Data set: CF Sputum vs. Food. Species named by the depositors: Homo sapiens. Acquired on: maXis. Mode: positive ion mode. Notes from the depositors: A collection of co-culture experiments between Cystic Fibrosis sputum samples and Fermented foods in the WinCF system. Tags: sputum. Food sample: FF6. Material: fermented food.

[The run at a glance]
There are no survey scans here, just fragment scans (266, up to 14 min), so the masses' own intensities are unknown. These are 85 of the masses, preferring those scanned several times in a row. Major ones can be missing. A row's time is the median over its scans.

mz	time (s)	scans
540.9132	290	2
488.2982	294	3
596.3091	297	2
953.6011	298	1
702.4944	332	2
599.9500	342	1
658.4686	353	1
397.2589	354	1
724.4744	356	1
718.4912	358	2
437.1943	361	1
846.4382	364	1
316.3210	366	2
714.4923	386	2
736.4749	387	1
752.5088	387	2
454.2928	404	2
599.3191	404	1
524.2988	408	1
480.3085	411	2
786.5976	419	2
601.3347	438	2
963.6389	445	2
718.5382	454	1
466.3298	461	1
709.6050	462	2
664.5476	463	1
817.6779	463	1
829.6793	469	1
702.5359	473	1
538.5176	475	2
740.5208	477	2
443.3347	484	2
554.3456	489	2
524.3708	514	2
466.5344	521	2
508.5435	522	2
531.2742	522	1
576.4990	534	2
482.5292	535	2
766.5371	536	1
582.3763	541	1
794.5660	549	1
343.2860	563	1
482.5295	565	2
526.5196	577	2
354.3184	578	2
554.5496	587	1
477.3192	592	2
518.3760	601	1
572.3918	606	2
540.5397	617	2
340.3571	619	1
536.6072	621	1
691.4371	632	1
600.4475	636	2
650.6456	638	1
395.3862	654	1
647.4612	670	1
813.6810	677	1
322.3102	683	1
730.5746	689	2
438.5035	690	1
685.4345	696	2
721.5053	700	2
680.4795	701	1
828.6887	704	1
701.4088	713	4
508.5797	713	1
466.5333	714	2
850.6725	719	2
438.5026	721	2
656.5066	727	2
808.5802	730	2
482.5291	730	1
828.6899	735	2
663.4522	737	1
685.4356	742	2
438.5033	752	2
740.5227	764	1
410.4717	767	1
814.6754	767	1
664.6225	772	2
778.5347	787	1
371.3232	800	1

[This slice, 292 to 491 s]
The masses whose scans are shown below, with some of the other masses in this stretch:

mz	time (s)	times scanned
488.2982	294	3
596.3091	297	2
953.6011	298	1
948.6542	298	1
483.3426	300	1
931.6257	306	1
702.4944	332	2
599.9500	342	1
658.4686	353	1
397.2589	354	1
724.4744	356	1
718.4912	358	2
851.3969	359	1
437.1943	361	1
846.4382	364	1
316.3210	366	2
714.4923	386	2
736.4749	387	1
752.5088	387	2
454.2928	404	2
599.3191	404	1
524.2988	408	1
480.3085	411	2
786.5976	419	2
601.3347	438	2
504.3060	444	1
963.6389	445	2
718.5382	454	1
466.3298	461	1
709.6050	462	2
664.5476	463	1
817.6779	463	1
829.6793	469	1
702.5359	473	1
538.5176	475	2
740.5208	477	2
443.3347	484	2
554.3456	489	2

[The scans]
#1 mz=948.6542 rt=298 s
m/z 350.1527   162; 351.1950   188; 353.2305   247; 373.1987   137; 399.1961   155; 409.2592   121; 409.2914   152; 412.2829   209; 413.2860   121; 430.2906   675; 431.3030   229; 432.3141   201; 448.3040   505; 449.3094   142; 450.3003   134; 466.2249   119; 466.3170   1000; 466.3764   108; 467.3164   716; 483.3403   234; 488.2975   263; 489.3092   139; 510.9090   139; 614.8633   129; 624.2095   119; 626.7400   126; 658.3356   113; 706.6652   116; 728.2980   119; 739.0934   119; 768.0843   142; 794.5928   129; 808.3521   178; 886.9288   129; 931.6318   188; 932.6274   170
Ion formula C52H90N3O12+; adduct and structure open. Another ion of the same compound would help confirm this. (p = 0.96).
Peaks: 706.6652 C47H84N3O+; 489.3092 C28H43NO6+•; 467.3164 C30H43O4+; 466.3764 C24H52NO7+; 466.3170 C26H44NO6+; 466.2249 C27H32NO6+; 450.3003 C29H40NO3+; 432.3141 C29H40N2O+•; 430.2906 C21H40N3O6+; 409.2592 C23H37O6+; 373.1987 C17H29N2O7+; 353.2305 C15H33N2O7+; 351.1950 C23H27O3+; 350.1527 C25H20NO+

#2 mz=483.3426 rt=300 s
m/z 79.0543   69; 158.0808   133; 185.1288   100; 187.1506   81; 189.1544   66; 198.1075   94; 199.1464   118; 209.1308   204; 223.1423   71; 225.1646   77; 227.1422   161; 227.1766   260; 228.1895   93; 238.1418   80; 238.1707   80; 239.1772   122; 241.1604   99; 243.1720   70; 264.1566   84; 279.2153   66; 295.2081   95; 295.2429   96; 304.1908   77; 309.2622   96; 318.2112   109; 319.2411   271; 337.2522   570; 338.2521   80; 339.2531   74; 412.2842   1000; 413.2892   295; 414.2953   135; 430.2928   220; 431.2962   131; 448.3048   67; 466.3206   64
[M+NH4]+ of C26H43NO6; probably glycocholic acid, CC(CCC(=O)NCC(=O)O)C1CCC2C3C(O)CC4CC(O)CCC4(C)C3CC(O)C12C or a near isomer. (p = 0.90). Class: Steroids and steroid derivatives.
Structure candidates for C26H43NO6 [M+NH4]+, most likely first: glycocholic acid, CC(CCC(=O)NCC(=O)O)C1CCC2C3C(O)CC4CC(O)CCC4(C)C3CC(O)C12C (0.24); CC(CCC(=O)NCC(=O)O)C1CCC2C3CC(O)C4C(O)CCCC4(C)C3CC(O)C12C (0.11); CC(CCC(=O)NCC(=O)O)C1CCC2C3CC(O)C4CC(O)CCC4(C)C3CC(O)C12C (0.09); glycohyocholic acid, CC(CCC(=O)NCC(=O)O)C1CCC2C3C(O)C(O)C4CC(O)CCC4(C)C3CCC12C (0.05); CC(CCC(=O)NCC(=O)O)C1CCC2C3(O)CCC4CC(O)CCC4(C)C3CC(O)C12C (0.04); not listed (0.47)
Peaks: 448.3048 C26H42NO5+ loss of H2O + NH3; 412.2842 C26H38NO3+; 339.2531 C20H35O4+ loss of C6H12N2O2; 337.2522 C24H33O+; 319.2411 C24H31+; 227.1766 C12H23N2O2+; 225.1646 C17H21+; 185.1288 C9H17N2O2+; 158.0808 C7H12NO3+; 79.0543 C6H7+

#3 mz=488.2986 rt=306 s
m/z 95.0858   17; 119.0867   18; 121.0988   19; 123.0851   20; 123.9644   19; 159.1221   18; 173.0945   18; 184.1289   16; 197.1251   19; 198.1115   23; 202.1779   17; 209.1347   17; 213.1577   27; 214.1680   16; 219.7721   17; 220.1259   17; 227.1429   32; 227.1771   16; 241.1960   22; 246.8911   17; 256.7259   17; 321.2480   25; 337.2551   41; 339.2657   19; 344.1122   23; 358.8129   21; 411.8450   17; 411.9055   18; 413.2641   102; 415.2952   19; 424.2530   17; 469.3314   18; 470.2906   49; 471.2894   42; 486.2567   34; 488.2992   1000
Likely formula C26H43NO6 ([M+Na]+, ion C26H43NNaO6+).

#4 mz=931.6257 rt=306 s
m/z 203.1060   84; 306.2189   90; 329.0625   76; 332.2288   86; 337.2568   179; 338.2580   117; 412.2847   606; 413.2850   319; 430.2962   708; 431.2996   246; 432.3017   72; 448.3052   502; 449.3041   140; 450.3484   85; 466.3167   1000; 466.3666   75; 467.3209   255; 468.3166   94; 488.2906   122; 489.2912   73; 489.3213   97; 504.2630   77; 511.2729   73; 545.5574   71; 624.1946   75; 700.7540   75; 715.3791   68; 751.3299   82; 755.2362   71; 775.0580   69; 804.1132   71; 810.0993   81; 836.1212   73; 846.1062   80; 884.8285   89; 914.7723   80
Ion formula C52H87N2O12+; adduct and structure open. (p = 1.00). Class: Steroids and steroid derivatives.
Peaks: 489.3213 C29H45O6+; 468.3166 C22H46NO9+; 466.3167 C26H44NO6+; 449.3041 C30H41O3+; 448.3052 C26H42NO5+; 430.2962 C26H40NO4+; 412.2847 C26H38NO3+; 338.2580 C19H34N2O3+•; 329.0625 C12H13N2O9+; 203.1060 C13H15O2+

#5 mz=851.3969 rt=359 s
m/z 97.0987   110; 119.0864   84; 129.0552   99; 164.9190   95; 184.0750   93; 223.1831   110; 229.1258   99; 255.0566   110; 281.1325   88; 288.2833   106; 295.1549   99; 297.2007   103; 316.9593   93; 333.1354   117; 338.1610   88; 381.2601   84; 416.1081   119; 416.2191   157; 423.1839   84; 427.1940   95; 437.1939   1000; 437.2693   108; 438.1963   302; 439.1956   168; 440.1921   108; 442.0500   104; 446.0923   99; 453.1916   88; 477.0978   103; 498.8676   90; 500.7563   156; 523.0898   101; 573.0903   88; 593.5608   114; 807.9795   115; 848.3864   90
By mass alone: 129.0552 C6H9O3+, 119.0864 C9H11+.

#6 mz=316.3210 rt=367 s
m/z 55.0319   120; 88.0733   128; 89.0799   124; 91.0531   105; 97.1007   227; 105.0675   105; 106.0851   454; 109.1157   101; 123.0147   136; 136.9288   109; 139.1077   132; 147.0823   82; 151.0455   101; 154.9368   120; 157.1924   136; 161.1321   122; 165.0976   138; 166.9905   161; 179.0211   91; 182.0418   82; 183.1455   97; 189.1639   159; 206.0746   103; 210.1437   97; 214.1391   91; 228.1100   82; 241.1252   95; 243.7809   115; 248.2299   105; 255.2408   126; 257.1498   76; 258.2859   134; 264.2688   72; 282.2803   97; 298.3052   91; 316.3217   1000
Tentative composition C19H42NO2+. Some main peaks are unassigned, so the spectrum may be mixed.

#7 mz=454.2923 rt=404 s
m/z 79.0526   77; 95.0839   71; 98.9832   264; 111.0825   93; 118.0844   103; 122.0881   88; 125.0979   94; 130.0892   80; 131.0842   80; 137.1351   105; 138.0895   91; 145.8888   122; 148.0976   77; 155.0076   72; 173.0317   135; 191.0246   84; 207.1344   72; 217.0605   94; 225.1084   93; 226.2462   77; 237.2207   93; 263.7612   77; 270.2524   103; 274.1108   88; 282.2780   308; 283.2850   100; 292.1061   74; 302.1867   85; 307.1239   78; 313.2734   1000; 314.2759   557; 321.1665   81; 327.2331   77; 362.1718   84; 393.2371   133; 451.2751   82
lysophosphatidylethanolamine; LPE 16:0; C21H44NO7P; [M+H]+.
Peaks: 313.2734 C19H37O3+ loss of C2H8NO4P; 237.2207 C16H29O+; 148.0976 C6H14NO3+

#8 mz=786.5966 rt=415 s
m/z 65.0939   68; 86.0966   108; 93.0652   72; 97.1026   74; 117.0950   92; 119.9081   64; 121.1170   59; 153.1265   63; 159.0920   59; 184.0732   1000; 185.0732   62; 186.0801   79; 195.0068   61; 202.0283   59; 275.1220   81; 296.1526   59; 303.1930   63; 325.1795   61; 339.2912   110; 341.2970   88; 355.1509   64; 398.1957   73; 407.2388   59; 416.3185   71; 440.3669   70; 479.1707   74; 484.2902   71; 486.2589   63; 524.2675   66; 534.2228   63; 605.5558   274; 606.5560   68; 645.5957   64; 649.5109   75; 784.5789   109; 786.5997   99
[M+H]+ of PC 36:2, C44H84NO8P (rule-based lipid annotation).
Peaks: 786.5997 C44H85NO8P+ precursor; 645.5957 C39H82O4P+ loss of C5H3NO4; 605.5558 C42H71NO+•; 416.3185 C26H42NO3+; 355.1509 C14H28O8P+; 339.2912 C21H39O3+; 86.0966 C5H12N+

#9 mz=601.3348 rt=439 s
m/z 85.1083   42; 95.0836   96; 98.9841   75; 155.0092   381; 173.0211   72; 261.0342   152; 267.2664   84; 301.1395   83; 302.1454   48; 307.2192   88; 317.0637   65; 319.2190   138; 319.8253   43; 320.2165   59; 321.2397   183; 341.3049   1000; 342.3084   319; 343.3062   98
Probably LPI 18:0, C27H53O12P, as [M+H]+. A better scan would help confirm this. (p = 0.70).
Peaks: 341.3049 C21H41O3+; 317.0637 C9H18O10P+; 173.0211 C3H10O6P+; 98.9841 H4O4P+

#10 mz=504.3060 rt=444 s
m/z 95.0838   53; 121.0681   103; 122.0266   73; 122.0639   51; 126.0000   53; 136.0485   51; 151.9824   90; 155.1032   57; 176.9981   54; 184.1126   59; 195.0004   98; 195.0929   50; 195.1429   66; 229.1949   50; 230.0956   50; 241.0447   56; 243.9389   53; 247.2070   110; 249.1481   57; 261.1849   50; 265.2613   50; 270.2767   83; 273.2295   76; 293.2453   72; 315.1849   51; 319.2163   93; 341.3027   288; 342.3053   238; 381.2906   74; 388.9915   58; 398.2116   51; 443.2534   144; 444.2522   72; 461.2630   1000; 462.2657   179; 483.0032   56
Probably LPE 18:0, C23H48NO7P, as [M+Na]+. (p = 0.74).
Peaks: 461.2630 C21H43NaO7P+ loss of C2H5N; 443.2534 C21H41NaO6P+ loss of C2H7NO; 293.2453 C17H34NaO2+; 261.1849 C17H25O2+; 249.1481 C15H21O3+; 247.2070 C17H27O+; 241.0447 C5H15NaO7P+; 229.1949 C17H25+; 184.1126 C13H14N+

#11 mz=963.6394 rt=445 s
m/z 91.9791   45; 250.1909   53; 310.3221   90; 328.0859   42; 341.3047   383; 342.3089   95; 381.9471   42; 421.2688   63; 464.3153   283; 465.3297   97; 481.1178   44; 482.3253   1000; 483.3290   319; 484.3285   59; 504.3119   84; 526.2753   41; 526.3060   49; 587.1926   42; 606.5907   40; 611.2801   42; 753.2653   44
Appears at about the same time as scan 10, and together they fit one molecule, C23H48NO7P, as [M+Na]+ there and [2M+H]+ here. That would make the ion C46H97N2O14P2+.
Peaks: 504.3119 C32H42NO4+; 421.2688 C23H37N2O5+; 341.3047 C21H41O3+; 328.0859 C14H20NO4P2+

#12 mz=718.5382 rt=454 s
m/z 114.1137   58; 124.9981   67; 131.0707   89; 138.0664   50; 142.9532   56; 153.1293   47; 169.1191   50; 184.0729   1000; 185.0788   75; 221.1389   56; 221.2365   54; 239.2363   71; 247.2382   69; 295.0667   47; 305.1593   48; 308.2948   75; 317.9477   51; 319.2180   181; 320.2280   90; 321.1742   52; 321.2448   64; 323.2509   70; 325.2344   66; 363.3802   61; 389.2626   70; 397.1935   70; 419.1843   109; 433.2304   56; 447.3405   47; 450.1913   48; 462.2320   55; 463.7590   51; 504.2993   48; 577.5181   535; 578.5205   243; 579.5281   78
Ion formula C39H77NO8P+; adduct and structure open. (p = 1.00). Class: Glycerophospholipids.
Peaks: 577.5181 C37H69O4+ loss of C2H8NO4P; 308.2948 C20H38NO+; 239.2363 C16H31O+; 142.9532 C4O4P+; 131.0707 C6H11O3+

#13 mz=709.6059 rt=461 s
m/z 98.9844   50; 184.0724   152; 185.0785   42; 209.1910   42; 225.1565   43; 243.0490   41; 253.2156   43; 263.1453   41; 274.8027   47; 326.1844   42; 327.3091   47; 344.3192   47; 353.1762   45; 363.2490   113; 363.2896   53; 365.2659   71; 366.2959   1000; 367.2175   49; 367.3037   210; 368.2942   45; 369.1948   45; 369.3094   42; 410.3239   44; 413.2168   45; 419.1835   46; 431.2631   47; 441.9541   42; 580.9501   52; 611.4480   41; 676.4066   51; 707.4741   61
Tentative composition C40H82N2NaO6+. Another ion of the same compound would help confirm this.

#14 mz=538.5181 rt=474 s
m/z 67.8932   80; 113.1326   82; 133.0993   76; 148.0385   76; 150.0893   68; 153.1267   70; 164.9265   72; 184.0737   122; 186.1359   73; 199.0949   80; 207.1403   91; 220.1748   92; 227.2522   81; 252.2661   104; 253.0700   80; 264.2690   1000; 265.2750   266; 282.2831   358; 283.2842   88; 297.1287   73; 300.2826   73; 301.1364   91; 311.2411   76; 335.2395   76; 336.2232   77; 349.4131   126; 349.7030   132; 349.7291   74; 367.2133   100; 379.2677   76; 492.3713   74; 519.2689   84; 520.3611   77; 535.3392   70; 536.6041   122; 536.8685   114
Tentatively the lipid Cer 34:1;O2 (C34H67NO3, [M+H]+).

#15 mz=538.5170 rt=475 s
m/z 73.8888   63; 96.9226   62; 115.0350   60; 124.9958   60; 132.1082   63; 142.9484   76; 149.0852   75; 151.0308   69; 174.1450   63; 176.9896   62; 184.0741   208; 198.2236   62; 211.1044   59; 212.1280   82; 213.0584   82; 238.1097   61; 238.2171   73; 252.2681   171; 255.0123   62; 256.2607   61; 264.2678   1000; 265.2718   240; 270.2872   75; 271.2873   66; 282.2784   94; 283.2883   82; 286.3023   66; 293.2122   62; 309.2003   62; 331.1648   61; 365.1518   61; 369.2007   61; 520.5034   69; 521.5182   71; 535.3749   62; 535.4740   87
Level 3: Cer 18:1;O2/16:0 | C34H67NO3 | [M+H]+.
Peaks: 282.2784 C18H36NO+; 264.2678 C18H34N+; 252.2681 C17H34N+; 238.2171 C15H28NO+

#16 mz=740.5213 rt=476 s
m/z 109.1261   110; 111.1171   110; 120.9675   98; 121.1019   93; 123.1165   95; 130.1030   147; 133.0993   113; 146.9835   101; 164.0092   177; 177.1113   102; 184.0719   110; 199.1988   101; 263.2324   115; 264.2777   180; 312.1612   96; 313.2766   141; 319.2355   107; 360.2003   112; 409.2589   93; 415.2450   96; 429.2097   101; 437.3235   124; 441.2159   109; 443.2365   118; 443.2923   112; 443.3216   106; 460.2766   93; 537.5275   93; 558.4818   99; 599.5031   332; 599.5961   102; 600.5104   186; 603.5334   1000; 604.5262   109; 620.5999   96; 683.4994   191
Tentative composition C41H75NO8P+. (p = 0.78). Class: Glycerophospholipids.
Peaks: 683.4994 C39H72O7P+ loss of C2H3NO; 603.5334 C39H71O4+ loss of C2H4NO4P; 600.5104 C35H71NO4P+ loss of C6H4O4; 599.5031 C39H67O4+ loss of C2H8NO4P; 443.2923 C24H44O5P+; 415.2450 C18H40O8P+; 313.2766 C22H35N+•; 312.1612 C19H22NO3+; 146.9835 C4H4O4P+; 123.1165 C9H15+; 121.1019 C9H13+; 111.1171 C8H15+

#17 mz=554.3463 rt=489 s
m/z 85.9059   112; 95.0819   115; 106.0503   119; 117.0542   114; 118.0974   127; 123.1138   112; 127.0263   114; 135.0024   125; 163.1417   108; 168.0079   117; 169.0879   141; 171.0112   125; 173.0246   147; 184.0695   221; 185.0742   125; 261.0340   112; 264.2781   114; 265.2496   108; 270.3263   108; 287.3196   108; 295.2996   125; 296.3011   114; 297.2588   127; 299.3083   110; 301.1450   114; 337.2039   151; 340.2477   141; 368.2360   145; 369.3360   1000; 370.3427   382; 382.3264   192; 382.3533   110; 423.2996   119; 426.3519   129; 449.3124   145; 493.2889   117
Tentatively the lipid LPS 20:0 (C26H52NO9P, [M+H]+).

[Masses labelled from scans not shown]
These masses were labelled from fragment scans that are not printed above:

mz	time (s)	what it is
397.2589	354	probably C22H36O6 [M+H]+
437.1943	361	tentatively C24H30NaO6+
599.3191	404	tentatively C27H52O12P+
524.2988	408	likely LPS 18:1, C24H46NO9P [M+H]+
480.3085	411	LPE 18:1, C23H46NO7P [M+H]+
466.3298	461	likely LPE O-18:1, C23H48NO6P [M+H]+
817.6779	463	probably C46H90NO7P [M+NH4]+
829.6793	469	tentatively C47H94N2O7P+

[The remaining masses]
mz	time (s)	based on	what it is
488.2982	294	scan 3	probably C26H43NO6 [M+Na]+
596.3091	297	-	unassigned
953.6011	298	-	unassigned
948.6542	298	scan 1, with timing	probably [2M+NH4]+ of the molecule that gives 483.3426 (likely glycocholic acid or an isomer)
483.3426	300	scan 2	likely glycocholic acid or an isomer, C26H43NO6 [M+NH4]+
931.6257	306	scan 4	C52H87N2O12+
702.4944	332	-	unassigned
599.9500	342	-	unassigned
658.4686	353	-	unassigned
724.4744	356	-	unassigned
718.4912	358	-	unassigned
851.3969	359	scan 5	unassigned
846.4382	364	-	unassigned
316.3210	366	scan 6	tentatively C19H42NO2+ (the spectrum may be mixed)
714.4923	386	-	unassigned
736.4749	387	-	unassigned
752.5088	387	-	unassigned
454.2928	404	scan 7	LPE 16:0, C21H44NO7P [M+H]+
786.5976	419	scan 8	PC 36:2, C44H84NO8P [M+H]+
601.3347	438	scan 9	likely LPI 18:0, C27H53O12P [M+H]+
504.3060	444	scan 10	likely LPE 18:0, C23H48NO7P [M+Na]+
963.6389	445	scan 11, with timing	probably [2M+H]+ of the molecule that gives 504.3060 (likely LPE 18:0)
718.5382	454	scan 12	C39H77NO8P+
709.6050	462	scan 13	tentatively C40H82N2NaO6+
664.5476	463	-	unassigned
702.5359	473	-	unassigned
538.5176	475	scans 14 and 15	Cer 18:1;O2/16:0, C34H67NO3 [M+H]+
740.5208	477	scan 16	tentatively C41H75NO8P+
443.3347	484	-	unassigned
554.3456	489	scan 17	tentatively LPS 20:0, C26H52NO9P [M+H]+

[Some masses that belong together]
- At 300 s, 2 masses probably come from one molecule, likely glycocholic acid or an isomer (C26H43NO6): 483.3426 [M+NH4]+ and 948.6542 [2M+NH4]+.
- At 444 s, 2 masses probably come from one molecule, likely LPE 18:0 (C23H48NO7P): 504.3060 [M+Na]+ and 963.6389 [2M+H]+.